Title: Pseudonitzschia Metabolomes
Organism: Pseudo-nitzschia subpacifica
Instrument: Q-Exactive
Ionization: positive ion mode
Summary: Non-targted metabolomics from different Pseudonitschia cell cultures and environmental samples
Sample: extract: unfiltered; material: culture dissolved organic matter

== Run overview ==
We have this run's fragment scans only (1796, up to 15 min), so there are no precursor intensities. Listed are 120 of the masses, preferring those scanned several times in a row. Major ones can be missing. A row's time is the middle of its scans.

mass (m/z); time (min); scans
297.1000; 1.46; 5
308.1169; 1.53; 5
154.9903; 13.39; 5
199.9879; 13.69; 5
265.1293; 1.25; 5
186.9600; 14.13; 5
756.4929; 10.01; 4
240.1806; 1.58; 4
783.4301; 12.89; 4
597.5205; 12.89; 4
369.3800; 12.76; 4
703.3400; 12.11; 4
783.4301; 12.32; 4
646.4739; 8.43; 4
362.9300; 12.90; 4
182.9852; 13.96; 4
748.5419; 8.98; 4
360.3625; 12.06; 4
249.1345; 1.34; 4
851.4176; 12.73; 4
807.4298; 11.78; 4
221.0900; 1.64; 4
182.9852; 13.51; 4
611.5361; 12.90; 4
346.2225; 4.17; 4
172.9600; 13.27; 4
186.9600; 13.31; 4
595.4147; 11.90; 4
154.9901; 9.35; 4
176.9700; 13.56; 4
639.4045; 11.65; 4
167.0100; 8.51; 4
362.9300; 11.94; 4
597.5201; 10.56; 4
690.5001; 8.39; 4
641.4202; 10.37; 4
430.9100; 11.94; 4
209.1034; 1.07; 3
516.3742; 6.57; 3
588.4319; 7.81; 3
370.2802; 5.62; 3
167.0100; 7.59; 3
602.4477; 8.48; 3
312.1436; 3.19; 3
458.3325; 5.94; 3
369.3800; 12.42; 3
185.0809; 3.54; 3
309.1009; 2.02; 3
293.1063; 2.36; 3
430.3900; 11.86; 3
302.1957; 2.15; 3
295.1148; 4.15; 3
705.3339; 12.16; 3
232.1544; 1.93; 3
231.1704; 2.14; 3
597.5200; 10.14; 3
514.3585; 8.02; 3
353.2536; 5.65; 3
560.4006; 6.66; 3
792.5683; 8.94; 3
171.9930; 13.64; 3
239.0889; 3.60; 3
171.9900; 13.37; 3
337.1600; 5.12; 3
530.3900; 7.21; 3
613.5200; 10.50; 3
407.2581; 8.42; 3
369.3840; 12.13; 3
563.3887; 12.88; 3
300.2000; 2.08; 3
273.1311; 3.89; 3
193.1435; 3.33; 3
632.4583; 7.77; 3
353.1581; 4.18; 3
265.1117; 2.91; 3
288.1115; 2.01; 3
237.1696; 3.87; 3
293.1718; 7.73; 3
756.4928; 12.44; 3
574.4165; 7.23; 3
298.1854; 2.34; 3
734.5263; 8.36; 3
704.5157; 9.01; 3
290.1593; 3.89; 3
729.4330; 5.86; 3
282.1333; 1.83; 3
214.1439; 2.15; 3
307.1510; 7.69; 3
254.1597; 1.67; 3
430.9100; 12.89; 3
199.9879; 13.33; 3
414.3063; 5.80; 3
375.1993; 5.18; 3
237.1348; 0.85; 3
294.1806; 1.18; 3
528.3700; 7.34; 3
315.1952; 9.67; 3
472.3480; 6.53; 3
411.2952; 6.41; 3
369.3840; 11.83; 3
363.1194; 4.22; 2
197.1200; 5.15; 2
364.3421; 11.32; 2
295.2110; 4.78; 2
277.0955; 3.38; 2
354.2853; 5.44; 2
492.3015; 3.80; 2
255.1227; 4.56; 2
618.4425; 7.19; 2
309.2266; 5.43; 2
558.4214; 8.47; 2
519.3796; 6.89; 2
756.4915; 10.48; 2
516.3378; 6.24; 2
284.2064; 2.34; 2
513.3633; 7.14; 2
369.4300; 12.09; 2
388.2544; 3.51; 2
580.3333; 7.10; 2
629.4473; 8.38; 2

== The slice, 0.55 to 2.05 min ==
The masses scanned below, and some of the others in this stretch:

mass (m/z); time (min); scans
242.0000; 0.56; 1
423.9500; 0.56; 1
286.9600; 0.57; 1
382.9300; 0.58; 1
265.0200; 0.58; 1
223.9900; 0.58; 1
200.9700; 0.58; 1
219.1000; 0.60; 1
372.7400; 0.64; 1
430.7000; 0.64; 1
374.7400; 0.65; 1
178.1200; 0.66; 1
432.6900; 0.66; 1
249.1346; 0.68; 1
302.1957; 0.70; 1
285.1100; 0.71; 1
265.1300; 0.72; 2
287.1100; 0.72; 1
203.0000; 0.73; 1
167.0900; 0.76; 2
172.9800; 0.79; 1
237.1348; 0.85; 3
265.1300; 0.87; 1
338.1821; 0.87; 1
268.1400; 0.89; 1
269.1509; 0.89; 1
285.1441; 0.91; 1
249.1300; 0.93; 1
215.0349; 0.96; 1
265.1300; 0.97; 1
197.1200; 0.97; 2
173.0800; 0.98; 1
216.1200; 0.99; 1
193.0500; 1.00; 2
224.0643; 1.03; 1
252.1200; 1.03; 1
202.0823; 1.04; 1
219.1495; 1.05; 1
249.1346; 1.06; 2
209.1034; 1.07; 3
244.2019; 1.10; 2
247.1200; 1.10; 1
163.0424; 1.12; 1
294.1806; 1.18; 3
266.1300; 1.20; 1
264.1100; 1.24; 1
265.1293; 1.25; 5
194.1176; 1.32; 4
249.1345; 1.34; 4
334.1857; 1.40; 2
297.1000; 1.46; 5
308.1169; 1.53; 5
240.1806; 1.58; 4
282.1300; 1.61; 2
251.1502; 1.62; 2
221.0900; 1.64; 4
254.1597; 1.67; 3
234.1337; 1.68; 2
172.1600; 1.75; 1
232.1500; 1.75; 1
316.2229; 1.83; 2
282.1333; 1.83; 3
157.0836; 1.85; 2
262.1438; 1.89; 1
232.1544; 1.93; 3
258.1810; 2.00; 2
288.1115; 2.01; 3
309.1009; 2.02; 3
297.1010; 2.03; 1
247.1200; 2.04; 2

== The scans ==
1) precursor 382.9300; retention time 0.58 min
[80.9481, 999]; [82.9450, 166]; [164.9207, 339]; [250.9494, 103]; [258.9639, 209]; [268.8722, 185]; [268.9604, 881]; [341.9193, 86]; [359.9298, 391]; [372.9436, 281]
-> Likely inorganic or metal-containing ion.

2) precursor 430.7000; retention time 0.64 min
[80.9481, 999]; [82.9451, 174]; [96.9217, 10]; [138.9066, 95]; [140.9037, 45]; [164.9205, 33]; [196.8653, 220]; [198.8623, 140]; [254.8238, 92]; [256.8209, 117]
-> Likely inorganic or metal-containing ion.

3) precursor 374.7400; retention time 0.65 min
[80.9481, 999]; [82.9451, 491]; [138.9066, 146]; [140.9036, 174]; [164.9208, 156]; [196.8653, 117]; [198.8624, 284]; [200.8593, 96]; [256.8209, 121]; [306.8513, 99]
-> Likely inorganic or metal-containing ion.

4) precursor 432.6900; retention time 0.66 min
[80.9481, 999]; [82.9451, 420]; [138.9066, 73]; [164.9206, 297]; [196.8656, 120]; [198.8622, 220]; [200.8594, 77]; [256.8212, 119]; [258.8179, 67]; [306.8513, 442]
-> Likely inorganic or metal-containing ion.

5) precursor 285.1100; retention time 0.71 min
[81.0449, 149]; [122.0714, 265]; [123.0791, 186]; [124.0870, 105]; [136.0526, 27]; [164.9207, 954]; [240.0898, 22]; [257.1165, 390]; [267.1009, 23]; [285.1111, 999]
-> Best ion formula, uncertain: C15H18NaO4+. This ion alone may not settle the call.

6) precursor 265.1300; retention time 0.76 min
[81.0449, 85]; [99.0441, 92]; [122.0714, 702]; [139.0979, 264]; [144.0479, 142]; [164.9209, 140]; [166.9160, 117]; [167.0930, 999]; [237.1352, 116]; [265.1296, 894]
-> Ion C12H17N4O3+, likely [M+H]+ of C12H16N4O3; structure open.
Peaks:
  81.0449 C4H5N2+ (C8H12N2O3 lost)
  99.0441 C5H7O2+ (C7H10N4O lost)
  122.0714 C6H8N3+ (C6H9NO3 lost)
  139.0979 C6H11N4+ (C6H6O3 lost)
  167.0930 C7H11N4O+ (C5H6O2 lost)
  237.1352 C11H17N4O2+ (CO lost)
  265.1296 C12H17N4O3+ (precursor)

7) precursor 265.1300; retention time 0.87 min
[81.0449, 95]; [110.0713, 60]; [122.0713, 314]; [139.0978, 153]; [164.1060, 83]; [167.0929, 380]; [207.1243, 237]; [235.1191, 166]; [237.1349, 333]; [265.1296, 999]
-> Best ion formula, uncertain: C12H17N4O3+.
Peaks:
  81.0449 C4H5N2+ (C8H12N2O3 lost)
  110.0713 C5H8N3+ (C7H9NO3 lost)
  122.0713 C6H8N3+ (C6H9NO3 lost)
  139.0978 C6H11N4+ (C6H6O3 lost)
  164.1060 C8H12N4+•
  167.0929 C7H11N4O+ (C5H6O2 lost)
  207.1243 C10H15N4O+ (C2H2O2 lost)
  235.1191 C11H15N4O2+ (CH2O lost)
  237.1349 C11H17N4O2+ (CO lost)
  265.1296 C12H17N4O3+ (precursor)

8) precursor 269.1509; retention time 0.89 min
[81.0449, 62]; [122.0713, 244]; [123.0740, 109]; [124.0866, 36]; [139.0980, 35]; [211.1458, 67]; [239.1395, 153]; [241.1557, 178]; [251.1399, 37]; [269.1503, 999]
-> Neutral losses: H2O to 251.1399, CO to 241.1557, CH2O to 239.1395. Fragments with one fitting formula: 139.0980 C6H11N4+, 124.0866 C6H10N3+, 122.0713 C6H8N3+, 81.0449 C4H5N2+. No formula scored well. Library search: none.

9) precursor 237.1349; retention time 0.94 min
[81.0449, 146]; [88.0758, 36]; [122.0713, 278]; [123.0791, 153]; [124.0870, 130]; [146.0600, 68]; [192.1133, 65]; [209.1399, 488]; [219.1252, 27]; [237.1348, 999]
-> Ion C11H17N4O2+, likely [M+H]+ of C11H16N4O2; structure open.
Candidates for C11H16N4O2 [M+H]+, with the chance of each:
  CC(=O)C(C)N(C=O)Cc1cnc(C)nc1N (in silico) 0.16
  CC(=CCO)N(C=O)Cc1cnc(C)nc1N (in silico) 0.04
  not listed 0.80
Peaks:
  81.0449 C4H5N2+ (C7H12N2O2 lost)
  88.0758 C4H10NO+ (C7H7N3O lost)
  122.0713 C6H8N3+ (C5H9NO2 lost)
  123.0791 C6H9N3+•
  124.0870 C6H10N3+ (C5H7NO2 lost)
  146.0600 C9H8NO+ (C2H9N3O lost)
  192.1133 C10H14N3O+ (CH3NO lost)
  209.1399 C10H17N4O+ (CO lost)
  219.1252 C11H15N4O+ (H2O lost)
  237.1348 C11H17N4O2+ (precursor)

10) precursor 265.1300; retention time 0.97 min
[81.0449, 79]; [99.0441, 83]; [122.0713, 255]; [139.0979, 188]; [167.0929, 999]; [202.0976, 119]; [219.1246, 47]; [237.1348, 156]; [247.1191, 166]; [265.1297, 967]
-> Ion C12H17N4O3+, likely [M+H]+ of C12H16N4O3; structure open.
Peaks:
  81.0449 C4H5N2+ (C8H12N2O3 lost)
  99.0441 C5H7O2+ (C7H10N4O lost)
  122.0713 C6H8N3+ (C6H9NO3 lost)
  139.0979 C6H11N4+ (C6H6O3 lost)
  167.0929 C7H11N4O+ (C5H6O2 lost)
  202.0976 C11H12N3O+ (CH5NO2 lost)
  219.1246 C11H15N4O+ (CH2O2 lost)
  237.1348 C11H17N4O2+ (CO lost)
  247.1191 C12H15N4O2+ (H2O lost)
  265.1297 C12H17N4O3+ (precursor)

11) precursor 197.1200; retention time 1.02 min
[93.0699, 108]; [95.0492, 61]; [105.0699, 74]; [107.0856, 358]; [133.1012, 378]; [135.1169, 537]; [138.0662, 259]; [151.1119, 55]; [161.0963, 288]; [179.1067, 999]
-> Ion C11H17O3+, likely [M+H]+ of C11H16O3; structure open.
Candidates for C11H16O3 [M+H]+, with the chance of each:
  Loliolide, CC1(C)CC(O)CC2(C)OC(=O)C=C12 0.29
  not listed 0.71
Peaks:
  93.0699 C7H9+ (C4H8O3 lost)
  95.0492 C6H7O+ (C5H10O2 lost)
  105.0699 C8H9+ (C3H8O3 lost)
  107.0856 C8H11+ (C3H6O3 lost)
  133.1012 C10H13+ (CH2O2 + H2O lost)
  135.1169 C10H15+ (CH2O3 lost)
  151.1119 C10H15O+ (CH2O2 lost)
  161.0963 C11H13O+ (2 H2O lost)
  179.1067 C11H15O2+ (H2O lost)

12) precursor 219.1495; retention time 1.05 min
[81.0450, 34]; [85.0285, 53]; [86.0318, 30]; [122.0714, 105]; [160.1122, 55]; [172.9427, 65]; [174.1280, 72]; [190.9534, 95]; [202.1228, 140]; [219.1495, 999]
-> The ion is C13H19N2O+.

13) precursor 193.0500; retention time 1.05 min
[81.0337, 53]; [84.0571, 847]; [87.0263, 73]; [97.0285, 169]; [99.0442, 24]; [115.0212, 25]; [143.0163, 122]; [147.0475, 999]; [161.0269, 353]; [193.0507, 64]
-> Fragments with one fitting formula: 97.0285 C5H5O2+, 81.0337 C5H5O+. No formula scored well. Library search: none.

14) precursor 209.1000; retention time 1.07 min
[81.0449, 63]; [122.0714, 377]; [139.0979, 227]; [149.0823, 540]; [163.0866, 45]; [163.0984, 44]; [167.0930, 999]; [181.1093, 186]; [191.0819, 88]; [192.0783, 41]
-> Fragments with one fitting formula: 139.0979 C6H11N4+, 81.0449 C4H5N2+. No formula scored well. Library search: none.

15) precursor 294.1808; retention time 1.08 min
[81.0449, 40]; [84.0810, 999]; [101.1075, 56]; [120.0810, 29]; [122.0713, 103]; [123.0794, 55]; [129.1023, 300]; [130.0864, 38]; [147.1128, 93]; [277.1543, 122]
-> Tentatively Lysylphenylalanine, NCCCCC(N)C(=O)NC(Cc1ccccc1)C(=O)O or a related isomer (C15H23N3O3, [M+H]+).
Peaks:
  84.0810 C5H10N+
  101.1075 C5H13N2+ (C10H11NO3 lost)
  122.0713 C6H8N3+ (C9H16O3 lost)
  129.1023 C6H13N2O+ (C9H11NO2 lost)
  147.1128 C6H15N2O2+ (C9H9NO lost)
  277.1543 C15H21N2O3+ (NH3 lost)

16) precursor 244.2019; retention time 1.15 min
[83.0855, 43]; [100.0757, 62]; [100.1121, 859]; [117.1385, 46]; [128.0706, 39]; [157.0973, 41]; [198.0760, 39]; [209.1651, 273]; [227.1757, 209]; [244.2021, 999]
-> Tentatively N'-(6-aminohexyl)hexanediamide, NCCCCCCNC(=O)CCCCC(N)=O (C12H25N3O2, [M+H]+).
Candidates for C12H25N3O2 [M+H]+, with the chance of each:
  N'-(6-aminohexyl)hexanediamide, NCCCCCCNC(=O)CCCCC(N)=O 0.51
  not listed 0.49
Peaks:
  83.0855 C6H11+ (C6H15N3O2 lost)
  100.0757 C5H10NO+ (C7H16N2O lost)
  100.1121 C6H14N+ (C6H12N2O2 lost)
  117.1385 C6H17N2+ (C6H9NO2 lost)
  128.0706 C6H10NO2+ (C6H16N2 lost)
  157.0973 C7H13N2O2+ (C5H13N lost)
  209.1651 C12H21N2O+ (H2O + NH3 lost)
  227.1757 C12H23N2O2+ (NH3 lost)
  244.2021 C12H26N3O2+ (precursor)

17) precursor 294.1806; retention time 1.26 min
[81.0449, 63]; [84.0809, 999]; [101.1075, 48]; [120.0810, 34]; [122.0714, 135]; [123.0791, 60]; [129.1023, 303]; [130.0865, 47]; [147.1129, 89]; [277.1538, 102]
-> Tentatively Lysylphenylalanine, NCCCCC(N)C(=O)NC(Cc1ccccc1)C(=O)O or a related isomer (C15H23N3O3, [M+H]+).
Peaks:
  81.0449 C4H5N2+
  84.0809 C5H10N+
  101.1075 C5H13N2+ (C10H11NO3 lost)
  122.0714 C6H8N3+ (C9H16O3 lost)
  129.1023 C6H13N2O+ (C9H11NO2 lost)
  130.0865 C6H12NO2+ (C9H12N2O lost)
  147.1129 C6H15N2O2+ (C9H9NO lost)

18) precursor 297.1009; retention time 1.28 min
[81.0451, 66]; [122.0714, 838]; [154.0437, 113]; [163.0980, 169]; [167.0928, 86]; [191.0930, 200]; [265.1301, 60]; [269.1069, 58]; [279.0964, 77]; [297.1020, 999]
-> Ion C12H17N4O3S+, likely [M+H]+ of C12H16N4O3S; structure open.
Peaks:
  81.0451 C4H5N2+
  122.0714 C6H8N3+ (C6H9NO3S lost)
  154.0437 C6H8N3S+ (C6H9NO3 lost)
  163.0980 C8H11N4+ (C4H6O3S lost)
  167.0928 C7H11N4O+ (C5H6O2S lost)
  191.0930 C9H11N4O+ (C3H6O2S lost)
  265.1301 C12H17N4O3+ (S lost)
  269.1069 C11H17N4O2S+ (CO lost)
  297.1020 C12H17N4O3S+ (precursor)

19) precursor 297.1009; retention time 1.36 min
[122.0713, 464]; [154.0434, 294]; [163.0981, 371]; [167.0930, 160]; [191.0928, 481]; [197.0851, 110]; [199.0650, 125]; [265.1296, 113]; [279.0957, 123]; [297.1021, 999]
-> Best ion formula, uncertain: C12H17N4O3S+.
Peaks:
  122.0713 C6H8N3+ (C6H9NO3S lost)
  154.0434 C6H8N3S+ (C6H9NO3 lost)
  163.0981 C8H11N4+ (C4H6O3S lost)
  167.0930 C7H11N4O+ (C5H6O2S lost)
  191.0928 C9H11N4O+ (C3H6O2S lost)
  197.0851 C8H13N4S+ (C4H4O3 lost)
  199.0650 C7H11N4OS+ (C5H6O2 lost)
  265.1296 C12H17N4O3+ (S lost)
  297.1021 C12H17N4O3S+ (precursor)

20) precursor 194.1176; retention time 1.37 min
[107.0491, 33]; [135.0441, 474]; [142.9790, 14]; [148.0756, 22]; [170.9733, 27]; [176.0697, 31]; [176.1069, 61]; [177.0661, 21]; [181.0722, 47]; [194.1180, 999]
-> Ion C11H16NO2+, likely [M+H]+ of C11H15NO2; structure open.
Candidates for C11H15NO2 [M+H]+, with the chance of each:
  2-phenyl-2-(propylamino)acetic acid, CCCNC(C(=O)O)c1ccccc1 0.14
  2-phenyl-2-(trimethylazaniumyl)acetate, C[N+](C)(C)C(C(=O)[O-])c1ccccc1 0.07
  not listed 0.79
Peaks:
  107.0491 C7H7O+ (C4H9NO lost)
  135.0441 C8H7O2+ (C3H9N lost)
  148.0756 C9H10NO+ (C2H6O lost)
  176.1069 C11H14NO+ (H2O lost)
  194.1180 C11H16NO2+ (precursor)

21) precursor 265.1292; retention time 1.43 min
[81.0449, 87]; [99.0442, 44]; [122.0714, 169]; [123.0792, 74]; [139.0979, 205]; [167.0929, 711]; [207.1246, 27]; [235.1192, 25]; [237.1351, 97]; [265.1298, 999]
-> Ion C12H17N4O3+, likely [M+H]+ of C12H16N4O3; structure open.
Peaks:
  81.0449 C4H5N2+ (C8H12N2O3 lost)
  99.0442 C5H7O2+ (C7H10N4O lost)
  122.0714 C6H8N3+ (C6H9NO3 lost)
  123.0792 C6H9N3+•
  139.0979 C6H11N4+ (C6H6O3 lost)
  167.0929 C7H11N4O+ (C5H6O2 lost)
  237.1351 C11H17N4O2+ (CO lost)
  265.1298 C12H17N4O3+ (precursor)

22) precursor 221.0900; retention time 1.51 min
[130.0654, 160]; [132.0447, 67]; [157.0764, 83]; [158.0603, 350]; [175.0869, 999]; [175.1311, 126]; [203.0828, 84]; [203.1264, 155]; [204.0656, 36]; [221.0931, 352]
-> Ion C11H13N2O3+, likely [M+H]+ of C11H12N2O3; structure open. Likely class: Carboxylic acids and derivatives.
Candidates, with the chance of each:
  Oxindolylalanine, NC(CC1C(=O)Nc2ccccc21)C(=O)O as [M+H]+ 0.10
  2-hydroxy-tryptophan, NC(Cc1c(O)[nH]c2ccccc12)C(=O)O as [M+H]+ 0.06
  NC(Cc1cccc(CC(=O)NO)c1)C(=O)O as [M+H-H2O]+ 0.03
  not listed 0.81
Peaks:
  130.0654 C9H8N+ (C2H5NO3 lost)
  132.0447 C8H6NO+ (C3H7NO2 lost)
  157.0764 C10H9N2+ (CH2O2 + H2O lost)
  158.0603 C10H8NO+ (CH5NO2 lost)
  175.0869 C10H11N2O+ (CH2O2 lost)
  221.0931 C11H13N2O3+ (precursor)

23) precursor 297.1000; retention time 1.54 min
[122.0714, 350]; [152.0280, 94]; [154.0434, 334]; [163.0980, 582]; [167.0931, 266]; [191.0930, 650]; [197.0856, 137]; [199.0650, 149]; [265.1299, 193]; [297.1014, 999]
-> Fragments with one fitting formula: 167.0931 C7H11N4O+, 163.0980 C8H11N4+, 122.0714 C6H8N3+. No formula scored well. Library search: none.

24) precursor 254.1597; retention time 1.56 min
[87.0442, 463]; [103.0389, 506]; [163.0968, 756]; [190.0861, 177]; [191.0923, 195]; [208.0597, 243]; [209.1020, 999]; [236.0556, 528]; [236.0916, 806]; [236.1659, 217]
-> Ion C10H24NO6+, likely [M+NH4]+ of C10H20O6; structure open. This scan alone may not settle the call.
Peaks:
  87.0442 C4H7O2+
  103.0389 C4H7O3+
  163.0968 C7H15O4+ (C3H9NO2 lost)
  191.0923 C8H15O5+
  209.1020 C8H17O6+ (C2H7N lost)

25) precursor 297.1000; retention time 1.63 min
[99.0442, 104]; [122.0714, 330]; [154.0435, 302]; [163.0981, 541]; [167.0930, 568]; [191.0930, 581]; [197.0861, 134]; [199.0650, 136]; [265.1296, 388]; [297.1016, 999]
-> Fragments with one fitting formula: 167.0930 C7H11N4O+, 163.0981 C8H11N4+, 122.0714 C6H8N3+, 99.0442 C5H7O2+. No formula scored well. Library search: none.

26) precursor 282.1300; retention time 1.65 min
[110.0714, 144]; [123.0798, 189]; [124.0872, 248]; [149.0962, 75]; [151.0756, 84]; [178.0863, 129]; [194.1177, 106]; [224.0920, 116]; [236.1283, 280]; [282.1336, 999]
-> No formula scored well. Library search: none.

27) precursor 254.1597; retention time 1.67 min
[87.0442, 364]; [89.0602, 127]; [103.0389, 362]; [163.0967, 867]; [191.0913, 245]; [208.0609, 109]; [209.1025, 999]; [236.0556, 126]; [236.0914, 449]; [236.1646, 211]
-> Ion C10H24NO6+, likely [M+NH4]+ of C10H20O6; structure open.
Peaks:
  87.0442 C4H7O2+
  89.0602 C4H9O2+ (C6H15NO4 lost)
  103.0389 C4H7O3+
  163.0967 C7H15O4+ (C3H9NO2 lost)
  191.0913 C8H15O5+
  209.1025 C8H17O6+ (C2H7N lost)

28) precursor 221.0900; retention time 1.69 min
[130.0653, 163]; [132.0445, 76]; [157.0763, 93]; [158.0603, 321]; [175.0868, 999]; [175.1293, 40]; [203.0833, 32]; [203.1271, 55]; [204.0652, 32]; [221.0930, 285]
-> Ion C11H13N2O3+, likely [M+H]+ of C11H12N2O3; structure open.
Candidates, with the chance of each:
  Oxindolylalanine, NC(CC1C(=O)Nc2ccccc21)C(=O)O as [M+H]+ 0.10
  2-hydroxy-tryptophan, NC(Cc1c(O)[nH]c2ccccc12)C(=O)O as [M+H]+ 0.06
  NC(Cc1cccc(CC(=O)NO)c1)C(=O)O as [M+H-H2O]+ 0.03
  not listed 0.81
Peaks:
  130.0653 C9H8N+ (C2H5NO3 lost)
  132.0445 C8H6NO+ (C3H7NO2 lost)
  157.0763 C10H9N2+ (CH2O2 + H2O lost)
  158.0603 C10H8NO+ (CH5NO2 lost)
  175.0868 C10H11N2O+ (CH2O2 lost)
  221.0930 C11H13N2O3+ (precursor)

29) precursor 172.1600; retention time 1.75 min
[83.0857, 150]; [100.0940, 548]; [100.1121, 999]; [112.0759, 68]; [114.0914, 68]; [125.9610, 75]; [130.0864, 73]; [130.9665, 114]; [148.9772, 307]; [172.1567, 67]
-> No formula scored well. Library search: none.

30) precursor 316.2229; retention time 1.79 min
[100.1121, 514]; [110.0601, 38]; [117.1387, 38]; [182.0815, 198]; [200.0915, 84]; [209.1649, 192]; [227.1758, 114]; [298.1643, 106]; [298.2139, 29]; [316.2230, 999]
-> Best ion formula, uncertain: C15H30N3O4+.
Peaks:
  100.1121 C6H14N+
  110.0601 C6H8NO+
  117.1387 C6H17N2+ (C9H13NO4 lost)
  200.0915 C9H14NO4+ (C6H16N2 lost)
  209.1649 C12H21N2O+ (C3H9NO3 lost)
  227.1758 C12H23N2O2+ (C3H7NO2 lost)
  316.2230 C15H30N3O4+ (precursor)

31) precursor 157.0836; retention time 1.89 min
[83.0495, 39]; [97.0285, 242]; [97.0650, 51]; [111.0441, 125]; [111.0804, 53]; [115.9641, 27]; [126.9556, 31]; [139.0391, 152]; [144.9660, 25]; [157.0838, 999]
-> Fragments with one fitting formula: 111.0441 C6H7O2+, 97.0285 C5H5O2+, 83.0495 C5H7O+. No formula scored well. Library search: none.

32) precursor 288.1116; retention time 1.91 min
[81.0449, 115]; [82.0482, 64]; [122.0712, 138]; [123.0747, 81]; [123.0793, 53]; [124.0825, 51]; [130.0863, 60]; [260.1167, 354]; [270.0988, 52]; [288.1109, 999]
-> Neutral losses: CO to 260.1167. Fragments with one fitting formula: 130.0863 C6H12NO2+, 122.0712 C6H8N3+, 81.0449 C4H5N2+. No formula scored well. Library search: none.

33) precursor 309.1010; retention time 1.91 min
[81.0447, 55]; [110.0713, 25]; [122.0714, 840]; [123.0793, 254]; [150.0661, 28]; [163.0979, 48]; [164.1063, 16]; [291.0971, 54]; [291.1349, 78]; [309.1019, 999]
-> Tentatively cycotiamine, CC(=C1CCOC(=O)S1)N(C=O)Cc1cnc(C)nc1N (C13H16N4O3S, [M+H]+).
Candidates for C13H16N4O3S [M+H]+, with the chance of each:
  cycotiamine, CC(=C1CCOC(=O)S1)N(C=O)Cc1cnc(C)nc1N 0.52
  not listed 0.48
Peaks:
  81.0447 C4H5N2+
  122.0714 C6H8N3+ (C7H9NO3S lost)
  123.0793 C6H9N3+•
  163.0979 C8H11N4+ (C5H6O3S lost)
  309.1019 C13H17N4O3S+ (precursor)

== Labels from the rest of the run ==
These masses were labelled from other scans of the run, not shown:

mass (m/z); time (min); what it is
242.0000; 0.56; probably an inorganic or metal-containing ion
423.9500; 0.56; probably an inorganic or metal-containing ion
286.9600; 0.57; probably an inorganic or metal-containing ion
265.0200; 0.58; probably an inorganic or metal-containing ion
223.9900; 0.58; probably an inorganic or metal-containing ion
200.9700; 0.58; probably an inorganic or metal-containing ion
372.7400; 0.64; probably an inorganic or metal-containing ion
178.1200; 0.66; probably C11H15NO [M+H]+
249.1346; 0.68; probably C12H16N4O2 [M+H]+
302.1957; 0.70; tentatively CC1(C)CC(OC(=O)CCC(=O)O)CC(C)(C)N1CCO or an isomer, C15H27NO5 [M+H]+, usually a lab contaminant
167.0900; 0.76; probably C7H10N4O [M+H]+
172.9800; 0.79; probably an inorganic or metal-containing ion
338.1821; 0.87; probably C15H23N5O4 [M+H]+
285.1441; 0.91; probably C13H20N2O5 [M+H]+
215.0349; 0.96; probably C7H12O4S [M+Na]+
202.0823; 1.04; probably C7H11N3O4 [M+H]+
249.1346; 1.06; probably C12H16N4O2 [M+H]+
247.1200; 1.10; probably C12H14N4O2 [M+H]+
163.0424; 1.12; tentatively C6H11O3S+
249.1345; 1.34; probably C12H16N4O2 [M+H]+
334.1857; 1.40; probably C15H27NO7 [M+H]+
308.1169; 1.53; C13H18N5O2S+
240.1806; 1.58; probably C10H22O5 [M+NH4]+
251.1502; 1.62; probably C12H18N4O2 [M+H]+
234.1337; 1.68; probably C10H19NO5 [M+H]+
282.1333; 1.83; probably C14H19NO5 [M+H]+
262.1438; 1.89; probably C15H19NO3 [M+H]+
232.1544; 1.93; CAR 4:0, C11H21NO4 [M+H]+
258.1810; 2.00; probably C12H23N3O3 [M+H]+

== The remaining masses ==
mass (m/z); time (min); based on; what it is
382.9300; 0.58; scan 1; probably an inorganic or metal-containing ion
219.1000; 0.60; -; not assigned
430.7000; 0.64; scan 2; probably an inorganic or metal-containing ion
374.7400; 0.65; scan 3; probably an inorganic or metal-containing ion
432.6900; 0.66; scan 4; probably an inorganic or metal-containing ion
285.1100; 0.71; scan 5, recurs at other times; tentatively C15H18NaO4+ (perhaps background, or a peak's tail)
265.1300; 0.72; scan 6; probably C12H16N4O3 [M+H]+
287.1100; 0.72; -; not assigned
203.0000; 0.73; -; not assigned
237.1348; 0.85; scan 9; probably C11H16N4O2 [M+H]+
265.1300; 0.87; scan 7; tentatively C12H17N4O3+
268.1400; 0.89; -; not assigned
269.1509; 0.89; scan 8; not assigned
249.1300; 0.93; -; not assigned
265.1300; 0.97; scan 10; probably C12H16N4O3 [M+H]+
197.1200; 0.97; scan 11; probably C11H16O3 [M+H]+
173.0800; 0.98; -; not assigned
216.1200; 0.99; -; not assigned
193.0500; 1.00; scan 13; not assigned
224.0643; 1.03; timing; probably [M+Na]+ of the molecule that gives 202.0823 (C7H11N3O4)
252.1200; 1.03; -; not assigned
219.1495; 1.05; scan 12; probably C13H19N2O+
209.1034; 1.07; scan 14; not assigned
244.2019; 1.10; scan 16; tentatively N'-(6-aminohexyl)hexanediamide, C12H25N3O2 [M+H]+, usually a lab contaminant
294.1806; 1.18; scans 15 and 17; tentatively Lysylphenylalanine or an isomer, C15H23N3O3 [M+H]+
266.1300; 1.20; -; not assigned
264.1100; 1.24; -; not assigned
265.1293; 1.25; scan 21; probably C12H16N4O3 [M+H]+
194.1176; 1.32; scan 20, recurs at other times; probably C11H15NO2 [M+H]+ (perhaps background, or a peak's tail)
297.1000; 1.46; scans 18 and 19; probably C12H16N4O3S [M+H]+
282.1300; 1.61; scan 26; not assigned
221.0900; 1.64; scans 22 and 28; probably C11H12N2O3 [M+H]+
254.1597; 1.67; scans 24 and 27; probably C10H20O6 [M+NH4]+
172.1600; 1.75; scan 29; not assigned
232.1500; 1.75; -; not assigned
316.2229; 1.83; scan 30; tentatively C15H30N3O4+
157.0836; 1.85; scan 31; not assigned
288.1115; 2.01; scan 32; not assigned
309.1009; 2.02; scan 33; tentatively cycotiamine, C13H16N4O3S [M+H]+
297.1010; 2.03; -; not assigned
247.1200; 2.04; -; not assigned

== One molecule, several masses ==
- At 1.04 min, 2 masses probably come from one molecule, C7H11N3O4: 202.0823 [M+H]+ and 224.0643 [M+Na]+.